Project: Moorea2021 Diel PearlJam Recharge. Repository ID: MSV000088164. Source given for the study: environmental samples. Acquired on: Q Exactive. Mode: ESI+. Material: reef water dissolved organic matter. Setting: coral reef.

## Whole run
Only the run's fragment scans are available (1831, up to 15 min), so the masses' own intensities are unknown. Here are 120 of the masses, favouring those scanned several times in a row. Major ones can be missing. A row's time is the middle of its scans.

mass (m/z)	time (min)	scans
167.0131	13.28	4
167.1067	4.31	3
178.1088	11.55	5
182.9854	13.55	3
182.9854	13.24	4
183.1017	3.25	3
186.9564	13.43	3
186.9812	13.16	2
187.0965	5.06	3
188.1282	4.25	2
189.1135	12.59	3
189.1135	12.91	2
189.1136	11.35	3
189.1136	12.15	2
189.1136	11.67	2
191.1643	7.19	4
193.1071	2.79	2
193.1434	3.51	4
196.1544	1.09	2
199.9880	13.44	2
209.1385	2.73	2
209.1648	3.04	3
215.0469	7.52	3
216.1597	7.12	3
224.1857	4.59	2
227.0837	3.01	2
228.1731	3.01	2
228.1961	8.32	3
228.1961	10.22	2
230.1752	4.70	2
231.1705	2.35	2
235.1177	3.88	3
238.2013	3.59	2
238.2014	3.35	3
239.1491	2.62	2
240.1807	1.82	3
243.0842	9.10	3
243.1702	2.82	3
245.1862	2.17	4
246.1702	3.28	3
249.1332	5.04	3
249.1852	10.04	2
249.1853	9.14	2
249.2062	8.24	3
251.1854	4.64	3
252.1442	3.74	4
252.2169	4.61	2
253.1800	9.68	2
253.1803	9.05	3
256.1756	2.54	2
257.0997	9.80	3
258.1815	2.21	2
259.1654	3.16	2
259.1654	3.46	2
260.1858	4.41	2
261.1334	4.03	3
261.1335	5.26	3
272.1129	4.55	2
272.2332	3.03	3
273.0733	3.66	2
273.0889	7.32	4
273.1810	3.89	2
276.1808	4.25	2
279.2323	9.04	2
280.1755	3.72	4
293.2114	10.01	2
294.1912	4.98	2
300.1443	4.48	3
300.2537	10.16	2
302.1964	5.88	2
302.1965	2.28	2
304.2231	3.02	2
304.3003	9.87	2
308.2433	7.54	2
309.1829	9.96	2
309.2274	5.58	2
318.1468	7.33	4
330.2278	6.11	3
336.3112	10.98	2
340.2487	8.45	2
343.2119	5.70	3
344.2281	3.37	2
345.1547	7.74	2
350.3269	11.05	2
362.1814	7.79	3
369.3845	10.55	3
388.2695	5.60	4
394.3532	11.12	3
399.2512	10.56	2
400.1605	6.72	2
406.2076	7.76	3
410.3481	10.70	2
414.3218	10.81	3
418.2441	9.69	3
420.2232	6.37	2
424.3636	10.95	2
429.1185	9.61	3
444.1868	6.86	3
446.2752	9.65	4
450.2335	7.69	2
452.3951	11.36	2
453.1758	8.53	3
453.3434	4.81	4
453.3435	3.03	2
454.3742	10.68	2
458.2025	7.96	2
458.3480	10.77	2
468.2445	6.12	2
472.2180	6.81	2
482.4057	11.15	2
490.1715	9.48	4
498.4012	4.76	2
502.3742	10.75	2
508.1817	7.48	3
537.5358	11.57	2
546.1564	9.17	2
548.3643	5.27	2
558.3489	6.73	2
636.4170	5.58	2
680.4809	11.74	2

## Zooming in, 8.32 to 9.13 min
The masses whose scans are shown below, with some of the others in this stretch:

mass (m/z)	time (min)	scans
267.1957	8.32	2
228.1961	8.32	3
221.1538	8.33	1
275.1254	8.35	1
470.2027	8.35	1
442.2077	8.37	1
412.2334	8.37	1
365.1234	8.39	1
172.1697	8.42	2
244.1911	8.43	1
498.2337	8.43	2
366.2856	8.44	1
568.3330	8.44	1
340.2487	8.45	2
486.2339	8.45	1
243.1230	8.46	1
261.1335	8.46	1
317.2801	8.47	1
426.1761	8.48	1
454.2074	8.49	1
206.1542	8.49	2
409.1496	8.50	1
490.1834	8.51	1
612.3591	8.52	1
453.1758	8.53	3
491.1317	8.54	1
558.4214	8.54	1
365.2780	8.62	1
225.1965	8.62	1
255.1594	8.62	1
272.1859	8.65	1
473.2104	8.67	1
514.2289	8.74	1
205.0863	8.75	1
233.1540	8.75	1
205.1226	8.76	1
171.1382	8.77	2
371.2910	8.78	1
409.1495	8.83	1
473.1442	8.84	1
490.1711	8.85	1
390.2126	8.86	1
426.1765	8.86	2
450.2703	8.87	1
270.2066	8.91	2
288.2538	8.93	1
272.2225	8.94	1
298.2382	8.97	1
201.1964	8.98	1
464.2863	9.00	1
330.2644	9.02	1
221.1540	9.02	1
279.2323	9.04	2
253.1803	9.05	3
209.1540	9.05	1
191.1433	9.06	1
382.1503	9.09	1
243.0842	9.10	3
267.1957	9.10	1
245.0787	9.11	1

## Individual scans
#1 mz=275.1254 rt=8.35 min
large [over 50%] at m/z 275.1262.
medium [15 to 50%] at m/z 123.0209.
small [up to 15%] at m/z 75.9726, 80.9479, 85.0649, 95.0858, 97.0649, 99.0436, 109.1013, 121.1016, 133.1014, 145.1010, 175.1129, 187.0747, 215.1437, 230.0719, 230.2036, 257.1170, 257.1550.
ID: Ion formula probably C14H20NaO4+. Estimated probability 0.55.
Peak assignments:
- 85.0649 C5H9O+
- 95.0858 C7H11+
- 97.0649 C6H9O+
- 99.0436 C5H7O2+
- 109.1013 C8H13+
- 121.1016 C9H13+
- 133.1014 C10H13+
- 145.1010 C11H13+
- 175.1129 C12H15O+
- 187.0747 C12H11O2+
- 275.1262 C14H20NaO4+ precursor

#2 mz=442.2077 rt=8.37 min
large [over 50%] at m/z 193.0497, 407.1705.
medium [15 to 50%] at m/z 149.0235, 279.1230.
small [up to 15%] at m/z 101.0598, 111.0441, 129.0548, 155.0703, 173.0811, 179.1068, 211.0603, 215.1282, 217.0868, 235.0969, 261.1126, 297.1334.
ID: Likely formula C21H28O9 ([M+NH4]+, ion C21H32NO9+). Estimated probability 0.99.
Peak assignments:
- 111.0441 C6H7O2+
- 129.0548 C6H9O3+
- 149.0235 C8H5O3+
- 155.0703 C8H11O3+
- 173.0811 C8H13O4+
- 193.0497 C10H9O4+
- 211.0603 C10H11O5+
- 215.1282 C11H19O4+
- 235.0969 C13H15O4+
- 261.1126 C15H17O4+
- 279.1230 C15H19O5+
- 407.1705 C21H27O8+

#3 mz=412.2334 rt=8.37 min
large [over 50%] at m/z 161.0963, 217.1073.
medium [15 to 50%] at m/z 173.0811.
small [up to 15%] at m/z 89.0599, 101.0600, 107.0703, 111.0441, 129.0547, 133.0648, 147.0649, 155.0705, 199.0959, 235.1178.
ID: Likely formula C21H30O7 ([M+NH4]+, ion C21H34NO7+). Estimated probability 0.97.
Peak assignments:
- 111.0441 C6H7O2+
- 129.0547 C6H9O3+
- 133.0648 C9H9O+
- 155.0705 C8H11O3+
- 161.0963 C11H13O+
- 173.0811 C8H13O4+
- 217.1073 C10H17O5+
- 235.1178 C10H19O6+

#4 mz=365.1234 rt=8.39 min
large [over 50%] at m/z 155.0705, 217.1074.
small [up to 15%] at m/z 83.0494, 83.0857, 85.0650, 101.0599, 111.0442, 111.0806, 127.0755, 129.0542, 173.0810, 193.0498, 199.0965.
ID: Ion formula probably C18H21O8+. Estimated probability 0.85.
Peak assignments:
- 83.0494 C5H7O+
- 111.0442 C6H7O2+
- 155.0705 C8H11O3+
- 173.0810 C8H13O4+
- 199.0965 C10H15O4+
- 217.1074 C10H17O5+

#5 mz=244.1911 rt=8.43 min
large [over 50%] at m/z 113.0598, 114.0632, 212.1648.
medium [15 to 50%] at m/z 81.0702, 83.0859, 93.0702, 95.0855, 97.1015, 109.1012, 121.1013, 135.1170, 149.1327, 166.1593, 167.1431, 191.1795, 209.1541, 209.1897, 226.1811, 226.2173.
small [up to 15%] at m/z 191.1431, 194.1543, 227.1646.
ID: Likely formula C13H25NO3 ([M+H]+, ion C13H26NO3+). Estimated probability 0.88.
Peak assignments:
- 81.0702 C6H9+
- 83.0859 C6H11+
- 93.0702 C7H9+
- 95.0855 C7H11+
- 97.1015 C7H13+
- 109.1012 C8H13+
- 113.0598 C6H9O2+
- 121.1013 C9H13+
- 135.1170 C10H15+
- 149.1327 C11H17+
- 166.1593 C11H20N+
- 167.1431 C11H19O+
- 191.1431 C13H19O+
- 194.1543 C12H20NO+
- 209.1541 C13H21O2+
- 212.1648 C12H22NO2+
- 226.1811 C13H24NO2+
- 227.1646 C13H23O3+

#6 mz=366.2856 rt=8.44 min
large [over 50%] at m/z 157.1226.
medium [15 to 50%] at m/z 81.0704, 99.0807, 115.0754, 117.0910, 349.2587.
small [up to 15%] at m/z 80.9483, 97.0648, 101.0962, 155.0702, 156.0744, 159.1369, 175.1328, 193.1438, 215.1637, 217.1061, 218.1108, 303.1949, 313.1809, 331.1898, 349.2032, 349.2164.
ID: Likely formula C18H36O6 ([M+NH4]+, ion C18H40NO6+). Estimated probability 0.93.
Chance of each structure for C18H36O6 [M+NH4]+:
- C=CCOCC(C)OCC(C)OCC(C)OCC(C)OCC(C)O: 0.17
- CC1COC(C)COC(C)COC(C)COC(C)COC(C)CO1: 0.11
- 1,5,9,13,17,21-hexaoxacyclotetracosane, C1COCCCOCCCOCCCOCCCOCCCOC1: 0.07
- C=CCOC(C)COC(C)COC(C)COC(C)COC(C)CO: 0.04
- something else: 0.61
Peak assignments:
- 81.0704 C6H9+
- 97.0648 C6H9O+
- 99.0807 C6H11O+
- 101.0962 C6H13O+
- 115.0754 C6H11O2+
- 117.0910 C6H13O2+
- 155.0702 C8H11O3+
- 157.1226 C9H17O2+
- 175.1328 C9H19O3+
- 349.2587 C18H37O6+

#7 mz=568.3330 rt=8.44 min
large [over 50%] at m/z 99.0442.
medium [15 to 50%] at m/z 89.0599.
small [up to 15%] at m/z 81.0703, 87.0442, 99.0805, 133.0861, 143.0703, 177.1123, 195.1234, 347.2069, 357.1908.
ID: Likely formula C26H46O12 ([M+NH4]+, ion C26H50NO12+). Estimated probability 0.98.
Peak assignments:
- 81.0703 C6H9+
- 89.0599 C4H9O2+
- 99.0442 C5H7O2+
- 99.0805 C6H11O+
- 133.0861 C6H13O3+
- 177.1123 C8H17O4+
- 347.2069 C17H31O7+

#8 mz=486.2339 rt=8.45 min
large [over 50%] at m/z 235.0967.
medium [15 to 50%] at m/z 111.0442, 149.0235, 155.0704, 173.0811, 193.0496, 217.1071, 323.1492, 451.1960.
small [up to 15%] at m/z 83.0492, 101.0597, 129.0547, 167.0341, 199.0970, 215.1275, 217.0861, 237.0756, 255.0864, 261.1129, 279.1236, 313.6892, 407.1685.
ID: Likely formula C23H32O10 ([M+NH4]+, ion C23H36NO10+). Estimated probability 0.93.
Peak assignments:
- 101.0597 C5H9O2+
- 111.0442 C6H7O2+
- 129.0547 C6H9O3+
- 149.0235 C8H5O3+
- 155.0704 C8H11O3+
- 167.0341 C8H7O4+
- 173.0811 C8H13O4+
- 193.0496 C10H9O4+
- 217.1071 C10H17O5+
- 235.0967 C13H15O4+
- 255.0864 C12H15O6+
- 261.1129 C15H17O4+
- 279.1236 C15H19O5+
- 323.1492 C17H23O6+
- 407.1685 C21H27O8+
- 451.1960 C23H31O9+

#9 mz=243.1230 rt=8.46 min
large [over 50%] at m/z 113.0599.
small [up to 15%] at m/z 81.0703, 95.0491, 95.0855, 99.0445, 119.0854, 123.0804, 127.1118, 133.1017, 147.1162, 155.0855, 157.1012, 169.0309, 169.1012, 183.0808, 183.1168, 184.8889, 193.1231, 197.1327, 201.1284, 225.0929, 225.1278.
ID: Composition C12H19O5+; not identified further. Another ion of the same compound would help confirm this. Estimated probability 0.94.
Peak assignments:
- 81.0703 C6H9+
- 95.0855 C7H11+
- 113.0599 C6H9O2+

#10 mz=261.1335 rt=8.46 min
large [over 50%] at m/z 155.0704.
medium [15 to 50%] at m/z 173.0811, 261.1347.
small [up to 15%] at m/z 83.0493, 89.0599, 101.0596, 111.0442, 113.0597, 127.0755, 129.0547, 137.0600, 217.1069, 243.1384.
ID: Likely magnesium adduct ion: MgC12H19N3O2+. Estimated probability 0.65.

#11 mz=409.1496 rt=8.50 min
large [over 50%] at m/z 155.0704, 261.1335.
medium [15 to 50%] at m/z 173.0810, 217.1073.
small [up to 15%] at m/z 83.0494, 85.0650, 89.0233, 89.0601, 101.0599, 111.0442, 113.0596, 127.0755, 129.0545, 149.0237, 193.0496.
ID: Likely formula C20H24O9 ([M+H]+, ion C20H25O9+). Estimated probability 0.89. Class: Carboxylic acids and derivatives.
Chance of each structure for C20H24O9 [M+H]+:
- O=C1CCCCC(=O)OCCOC(=O)c2ccccc2C(=O)OCCOCCO1: 0.47
- O=C1CCCCC(=O)OCCOC(=O)c2cccc(c2)C(=O)OCCOCCO1: 0.05
- something else: 0.48
Peak assignments:
- 83.0494 C5H7O+
- 111.0442 C6H7O2+
- 127.0755 C7H11O2+
- 129.0545 C6H9O3+
- 149.0237 C8H5O3+
- 155.0704 C8H11O3+
- 173.0810 C8H13O4+
- 193.0496 C10H9O4+
- 217.1073 C10H17O5+
- 261.1335 C12H21O6+

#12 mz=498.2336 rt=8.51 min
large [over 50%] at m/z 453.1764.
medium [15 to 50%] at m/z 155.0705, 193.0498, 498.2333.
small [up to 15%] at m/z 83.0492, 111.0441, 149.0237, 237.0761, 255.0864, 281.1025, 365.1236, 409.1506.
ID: Ion formula probably C24H36NO10+. A better scan would help confirm this. Estimated probability 0.68.
Peak assignments:
- 149.0237 C8H5O3+
- 155.0705 C8H11O3+
- 193.0498 C10H9O4+
- 237.0761 C12H13O5+
- 281.1025 C14H17O6+
- 409.1506 C20H25O9+
- 453.1764 C22H29O10+
- 498.2333 C24H36NO10+ precursor

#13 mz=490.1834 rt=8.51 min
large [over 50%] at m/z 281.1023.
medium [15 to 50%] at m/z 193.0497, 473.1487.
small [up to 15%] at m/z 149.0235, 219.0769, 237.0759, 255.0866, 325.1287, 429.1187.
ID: Ranked ion formulas (unconfirmed): C23H28N3O9+, score 0.15. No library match.

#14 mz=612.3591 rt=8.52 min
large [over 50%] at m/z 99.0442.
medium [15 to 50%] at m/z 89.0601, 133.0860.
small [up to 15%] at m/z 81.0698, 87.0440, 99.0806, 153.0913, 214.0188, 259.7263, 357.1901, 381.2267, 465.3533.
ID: Likely formula C28H50O13 ([M+NH4]+, ion C28H54NO13+). Estimated probability 0.98.
Peak assignments:
- 81.0698 C6H9+
- 87.0440 C4H7O2+
- 89.0601 C4H9O2+
- 99.0442 C5H7O2+
- 133.0860 C6H13O3+
- 153.0913 C9H13O2+

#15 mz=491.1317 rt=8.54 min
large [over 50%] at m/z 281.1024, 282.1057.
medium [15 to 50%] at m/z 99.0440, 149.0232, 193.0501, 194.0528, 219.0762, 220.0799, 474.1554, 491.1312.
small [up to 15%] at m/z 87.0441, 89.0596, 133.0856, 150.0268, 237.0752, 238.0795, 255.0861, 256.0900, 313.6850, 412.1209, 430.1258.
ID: Ion formula probably C22H28KO10+. Another ion of the same compound would help confirm this.

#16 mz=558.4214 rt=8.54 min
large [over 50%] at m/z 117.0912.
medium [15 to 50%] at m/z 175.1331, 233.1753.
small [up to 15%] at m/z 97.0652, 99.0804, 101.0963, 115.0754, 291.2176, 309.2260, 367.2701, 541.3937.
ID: [M+NH4]+ of C27H56O10; best candidate, uncertain: PPG (9), CC(O)COC(C)COC(C)COC(C)COC(C)COC(C)COC(C)COC(C)COC(C)CO. Estimated probability 0.67. Class: Organooxygen compounds.
Chance of each structure for C27H56O10 [M+NH4]+:
- PPG (9), CC(O)COC(C)COC(C)COC(C)COC(C)COC(C)COC(C)COC(C)COC(C)CO: 0.67
- something else: 0.33
Peak assignments:
- 101.0963 C6H13O+
- 115.0754 C6H11O2+
- 117.0912 C6H13O2+
- 175.1331 C9H19O3+
- 233.1753 C12H25O4+
- 541.3937 C27H57O10+

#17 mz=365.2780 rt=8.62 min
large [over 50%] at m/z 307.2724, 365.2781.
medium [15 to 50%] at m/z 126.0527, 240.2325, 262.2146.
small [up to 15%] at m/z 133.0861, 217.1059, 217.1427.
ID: [M+Na]+ of C19H38N2O3: Lauramidopropyl betaine, CCCCCCCCCCCC(=O)NCCC[N+](C)(C)CC(=O)[O-], or an isomer much like it. Estimated probability 0.94.
Peak assignments:
- 126.0527 C4H9NNaO2+
- 240.2325 C15H30NO+
- 262.2146 C15H29NNaO+
- 307.2724 C17H36N2NaO+
- 365.2781 C19H38N2NaO3+ precursor

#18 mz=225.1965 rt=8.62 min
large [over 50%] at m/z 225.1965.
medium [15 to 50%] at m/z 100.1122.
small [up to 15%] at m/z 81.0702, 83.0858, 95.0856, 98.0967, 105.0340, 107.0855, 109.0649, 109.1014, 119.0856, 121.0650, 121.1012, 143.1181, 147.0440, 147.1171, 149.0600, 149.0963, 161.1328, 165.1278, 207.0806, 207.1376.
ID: [M+H]+ of C13H24N2O; best candidate, uncertain: Dicyclohexylurea, O=C(NC1CCCCC1)NC1CCCCC1. Estimated probability 0.69.
Chance of each structure for C13H24N2O [M+H]+:
- Dicyclohexylurea, O=C(NC1CCCCC1)NC1CCCCC1: 0.69
- something else: 0.31
Peak assignments:
- 83.0858 C6H11+
- 100.1122 C6H14N+
- 109.0649 C7H9O+
- 121.0650 C8H9O+
- 143.1181 C7H15N2O+
- 165.1278 C11H17O+
- 225.1965 C13H25N2O+ precursor

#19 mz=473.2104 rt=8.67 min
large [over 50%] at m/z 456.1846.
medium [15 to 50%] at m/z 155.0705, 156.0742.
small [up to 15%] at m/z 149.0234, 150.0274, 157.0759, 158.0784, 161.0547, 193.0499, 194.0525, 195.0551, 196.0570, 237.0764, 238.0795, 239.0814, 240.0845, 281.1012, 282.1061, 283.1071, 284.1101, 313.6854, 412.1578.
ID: Losses from the precursor: NH3 to 456.1846. Fragments with one fitting formula: 157.0759 C10H9N2+. Ranked ion formulas (unconfirmed): C17H29N8O8+, score 0.09. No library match.

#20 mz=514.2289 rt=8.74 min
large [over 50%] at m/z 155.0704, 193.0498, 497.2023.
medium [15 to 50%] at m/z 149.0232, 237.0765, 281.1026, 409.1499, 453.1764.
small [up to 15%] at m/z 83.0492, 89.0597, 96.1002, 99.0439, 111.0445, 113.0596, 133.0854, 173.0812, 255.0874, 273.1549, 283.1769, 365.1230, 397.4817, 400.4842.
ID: Likely formula C24H32O11 ([M+NH4]+, ion C24H36NO11+). A better scan would help confirm this. Estimated probability 0.80.
Peak assignments:
- 83.0492 C5H7O+
- 89.0597 C4H9O2+
- 99.0439 C5H7O2+
- 111.0445 C6H7O2+
- 113.0596 C6H9O2+
- 133.0854 C6H13O3+
- 149.0232 C8H5O3+
- 155.0704 C8H11O3+
- 173.0812 C8H13O4+
- 193.0498 C10H9O4+
- 237.0765 C12H13O5+
- 255.0874 C12H15O6+
- 281.1026 C14H17O6+
- 283.1769 C12H27O7+
- 365.1230 C18H21O8+
- 409.1499 C20H25O9+
- 453.1764 C22H29O10+
- 497.2023 C24H33O11+

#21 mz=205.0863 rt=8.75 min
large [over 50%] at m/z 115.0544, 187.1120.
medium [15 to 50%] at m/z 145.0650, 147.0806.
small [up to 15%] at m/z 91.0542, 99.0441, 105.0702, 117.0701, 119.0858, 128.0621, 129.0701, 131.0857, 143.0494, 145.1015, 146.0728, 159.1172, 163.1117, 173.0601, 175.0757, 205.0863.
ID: Composition C12H13O3+; not identified further. Estimated probability 1.00.
Peak assignments:
- 91.0542 C7H7+
- 115.0544 C9H7+
- 117.0701 C9H9+
- 129.0701 C10H9+
- 131.0857 C10H11+
- 143.0494 C10H7O+
- 145.0650 C10H9O+
- 147.0806 C10H11O+
- 173.0601 C11H9O2+
- 205.0863 C12H13O3+ precursor

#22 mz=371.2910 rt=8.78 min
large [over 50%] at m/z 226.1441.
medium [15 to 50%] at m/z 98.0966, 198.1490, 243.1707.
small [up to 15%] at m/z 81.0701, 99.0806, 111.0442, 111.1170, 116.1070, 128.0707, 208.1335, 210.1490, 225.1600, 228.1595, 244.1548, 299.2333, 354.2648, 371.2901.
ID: Composition C20H39N2O4+; not identified further. Estimated probability 0.96.
Peak assignments:
- 81.0701 C6H9+
- 98.0966 C6H12N+
- 99.0806 C6H11O+
- 111.1170 C8H15+
- 116.1070 C6H14NO+
- 128.0707 C6H10NO2+
- 198.1490 C11H20NO2+
- 225.1600 C12H21N2O2+
- 226.1441 C12H20NO3+
- 243.1707 C12H23N2O3+
- 244.1548 C12H22NO4+
- 299.2333 C16H31N2O3+
- 354.2648 C20H36NO4+
- 371.2901 C20H39N2O4+ precursor

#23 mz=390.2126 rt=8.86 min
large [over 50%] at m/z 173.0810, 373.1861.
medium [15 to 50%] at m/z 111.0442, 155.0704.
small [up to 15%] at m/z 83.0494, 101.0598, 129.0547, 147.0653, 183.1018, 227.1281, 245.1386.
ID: Likely formula C18H28O8 ([M+NH4]+, ion C18H32NO8+). Estimated probability 1.00.
Chance of each structure for C18H28O8 [M+NH4]+:
- O=C1CCCCC(=O)OCCOC(=O)CCCCC(=O)OCCCCO1 (in silico): 0.11
- something else: 0.89
Peak assignments:
- 83.0494 C5H7O+
- 101.0598 C5H9O2+
- 111.0442 C6H7O2+
- 129.0547 C6H9O3+
- 155.0704 C8H11O3+
- 173.0810 C8H13O4+
- 183.1018 C10H15O3+
- 227.1281 C12H19O4+
- 245.1386 C12H21O5+
- 373.1861 C18H29O8+

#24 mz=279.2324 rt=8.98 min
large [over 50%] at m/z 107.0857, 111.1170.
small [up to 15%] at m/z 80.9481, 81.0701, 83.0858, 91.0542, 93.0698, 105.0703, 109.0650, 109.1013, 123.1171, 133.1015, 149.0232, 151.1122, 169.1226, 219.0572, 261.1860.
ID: Composition C18H31O2+; not identified further. Estimated probability 0.99.
Peak assignments:
- 107.0857 C8H11+
- 109.1013 C8H13+
- 111.1170 C8H15+
- 151.1122 C10H15O+
- 169.1226 C10H17O2+

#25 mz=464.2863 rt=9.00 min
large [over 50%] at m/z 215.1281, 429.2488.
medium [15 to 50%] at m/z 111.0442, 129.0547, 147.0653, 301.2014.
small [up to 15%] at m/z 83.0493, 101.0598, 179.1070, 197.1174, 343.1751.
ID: Likely formula C22H38O9 ([M+NH4]+, ion C22H42NO9+). Estimated probability 0.99.
Peak assignments:
- 101.0598 C5H9O2+
- 111.0442 C6H7O2+
- 129.0547 C6H9O3+
- 147.0653 C6H11O4+
- 197.1174 C11H17O3+
- 215.1281 C11H19O4+
- 301.2014 C16H29O5+
- 429.2488 C22H37O8+

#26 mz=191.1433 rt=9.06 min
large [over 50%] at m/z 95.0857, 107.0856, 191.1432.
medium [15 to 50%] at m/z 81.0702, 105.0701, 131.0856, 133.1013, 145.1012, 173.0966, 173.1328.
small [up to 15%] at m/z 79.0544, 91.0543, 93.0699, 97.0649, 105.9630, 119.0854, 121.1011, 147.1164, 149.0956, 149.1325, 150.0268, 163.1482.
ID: Composition C13H19O+; not identified further. Estimated probability 1.00.
Peak assignments:
- 79.0544 C6H7+
- 81.0702 C6H9+
- 91.0543 C7H7+
- 93.0699 C7H9+
- 95.0857 C7H11+
- 97.0649 C6H9O+
- 105.0701 C8H9+
- 107.0856 C8H11+
- 119.0854 C9H11+
- 121.1011 C9H13+
- 131.0856 C10H11+
- 133.1013 C10H13+
- 145.1012 C11H13+
- 147.1164 C11H15+
- 149.0956 C10H13O+
- 149.1325 C11H17+
- 163.1482 C12H19+
- 173.1328 C13H17+
- 191.1432 C13H19O+ precursor

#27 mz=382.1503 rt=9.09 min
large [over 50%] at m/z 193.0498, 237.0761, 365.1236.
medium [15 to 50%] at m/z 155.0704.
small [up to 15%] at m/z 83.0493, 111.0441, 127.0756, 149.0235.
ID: Likely formula C18H20O8 ([M+NH4]+, ion C18H24NO8+). Estimated probability 0.94.
Chance of each structure for C18H20O8 [M+NH4]+:
- O=C1CCCCC(=O)OCCOC(=O)c2cccc(c2)C(=O)OCCO1: 0.15
- O=C1CCCCC(=O)OCCOC(=O)c2ccccc2C(=O)OCCO1 (in silico): 0.05
- O=C1CCCCC(=O)OCCOC(=O)c2ccc(cc2)C(=O)OCCO1 (in silico): 0.03
- something else: 0.77
Peak assignments:
- 149.0235 C8H5O3+
- 155.0704 C8H11O3+
- 193.0498 C10H9O4+
- 237.0761 C12H13O5+
- 365.1236 C18H21O8+

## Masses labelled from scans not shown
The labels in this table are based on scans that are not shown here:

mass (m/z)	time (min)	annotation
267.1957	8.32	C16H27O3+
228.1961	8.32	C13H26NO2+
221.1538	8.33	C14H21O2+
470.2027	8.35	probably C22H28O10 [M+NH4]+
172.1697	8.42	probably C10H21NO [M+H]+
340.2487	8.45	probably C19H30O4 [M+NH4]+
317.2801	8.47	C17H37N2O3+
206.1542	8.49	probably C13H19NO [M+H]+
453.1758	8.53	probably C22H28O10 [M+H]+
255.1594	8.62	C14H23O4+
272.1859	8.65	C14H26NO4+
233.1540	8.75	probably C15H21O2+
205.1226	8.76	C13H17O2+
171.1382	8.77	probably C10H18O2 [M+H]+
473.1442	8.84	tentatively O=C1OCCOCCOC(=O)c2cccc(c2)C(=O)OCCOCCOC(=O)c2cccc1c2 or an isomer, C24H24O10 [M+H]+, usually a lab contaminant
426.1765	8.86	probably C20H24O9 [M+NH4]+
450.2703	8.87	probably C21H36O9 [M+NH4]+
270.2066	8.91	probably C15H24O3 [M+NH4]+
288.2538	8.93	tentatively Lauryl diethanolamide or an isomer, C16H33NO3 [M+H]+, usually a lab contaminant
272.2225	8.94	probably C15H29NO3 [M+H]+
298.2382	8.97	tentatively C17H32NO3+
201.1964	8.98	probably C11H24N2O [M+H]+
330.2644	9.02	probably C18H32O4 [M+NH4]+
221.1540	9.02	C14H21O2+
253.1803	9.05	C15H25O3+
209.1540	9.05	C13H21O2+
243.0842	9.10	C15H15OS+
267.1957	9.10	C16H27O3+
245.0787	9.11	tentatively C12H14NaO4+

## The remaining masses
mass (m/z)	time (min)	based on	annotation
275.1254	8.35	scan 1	tentatively C14H20NaO4+
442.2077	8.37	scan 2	probably C21H28O9 [M+NH4]+
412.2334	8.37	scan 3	probably C21H30O7 [M+NH4]+
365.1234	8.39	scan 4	tentatively C18H21O8+
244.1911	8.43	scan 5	probably C13H25NO3 [M+H]+
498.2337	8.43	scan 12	tentatively C24H36NO10+
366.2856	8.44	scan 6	probably C18H36O6 [M+NH4]+
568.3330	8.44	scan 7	probably C26H46O12 [M+NH4]+
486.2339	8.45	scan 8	probably C23H32O10 [M+NH4]+
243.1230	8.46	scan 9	probably C12H19O5+
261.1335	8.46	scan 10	probably a magnesium adduct ion
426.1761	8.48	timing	probably [M+NH4]+ of the molecule that gives 409.1496 (C20H24O9)
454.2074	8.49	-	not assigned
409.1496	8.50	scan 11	probably C20H24O9 [M+H]+
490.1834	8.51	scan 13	not assigned
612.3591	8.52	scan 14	probably C28H50O13 [M+NH4]+
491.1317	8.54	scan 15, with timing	probably [M+K]+ of the molecule that gives 453.1758 (C22H28O10)
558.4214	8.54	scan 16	tentatively PPG (9), C27H56O10 [M+NH4]+, usually a lab contaminant
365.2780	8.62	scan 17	Lauramidopropyl betaine or an isomer, C19H38N2O3 [M+Na]+, usually a lab contaminant
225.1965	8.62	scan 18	tentatively Dicyclohexylurea, C13H24N2O [M+H]+, usually a lab contaminant
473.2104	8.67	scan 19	not assigned
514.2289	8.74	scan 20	probably C24H32O11 [M+NH4]+
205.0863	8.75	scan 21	C12H13O3+
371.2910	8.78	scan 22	C20H39N2O4+
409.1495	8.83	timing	probably [M+H]+ of the molecule that gives 426.1765 (C20H24O9)
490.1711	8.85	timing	probably [M+NH4]+ of the molecule that gives 473.1442 (C24H24O10), usually a lab contaminant
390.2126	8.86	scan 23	probably C18H28O8 [M+NH4]+
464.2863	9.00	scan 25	probably C22H38O9 [M+NH4]+
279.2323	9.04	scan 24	C18H31O2+
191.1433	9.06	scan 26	C13H19O+
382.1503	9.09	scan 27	probably C18H20O8 [M+NH4]+

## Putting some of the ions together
- At 8.50 min, 2 masses probably come from one molecule, C20H24O9: 409.1496 [M+H]+ and 426.1761 [M+NH4]+.
- At 8.53 min, 2 masses probably come from one molecule, C22H28O10: 453.1758 [M+H]+ and 491.1317 [M+K]+.
- At 8.84 min, 2 masses probably come from one molecule, tentatively O=C1OCCOCCOC(=O)c2cccc(c2)C(=O)OCCOCCOC(=O)c2cccc1c2 or an isomer (C24H24O10), usually a lab contaminant: 473.1442 [M+H]+ and 490.1711 [M+NH4]+.
- At 8.86 min, 2 masses probably come from one molecule, C20H24O9: 426.1765 [M+NH4]+ and 409.1495 [M+H]+.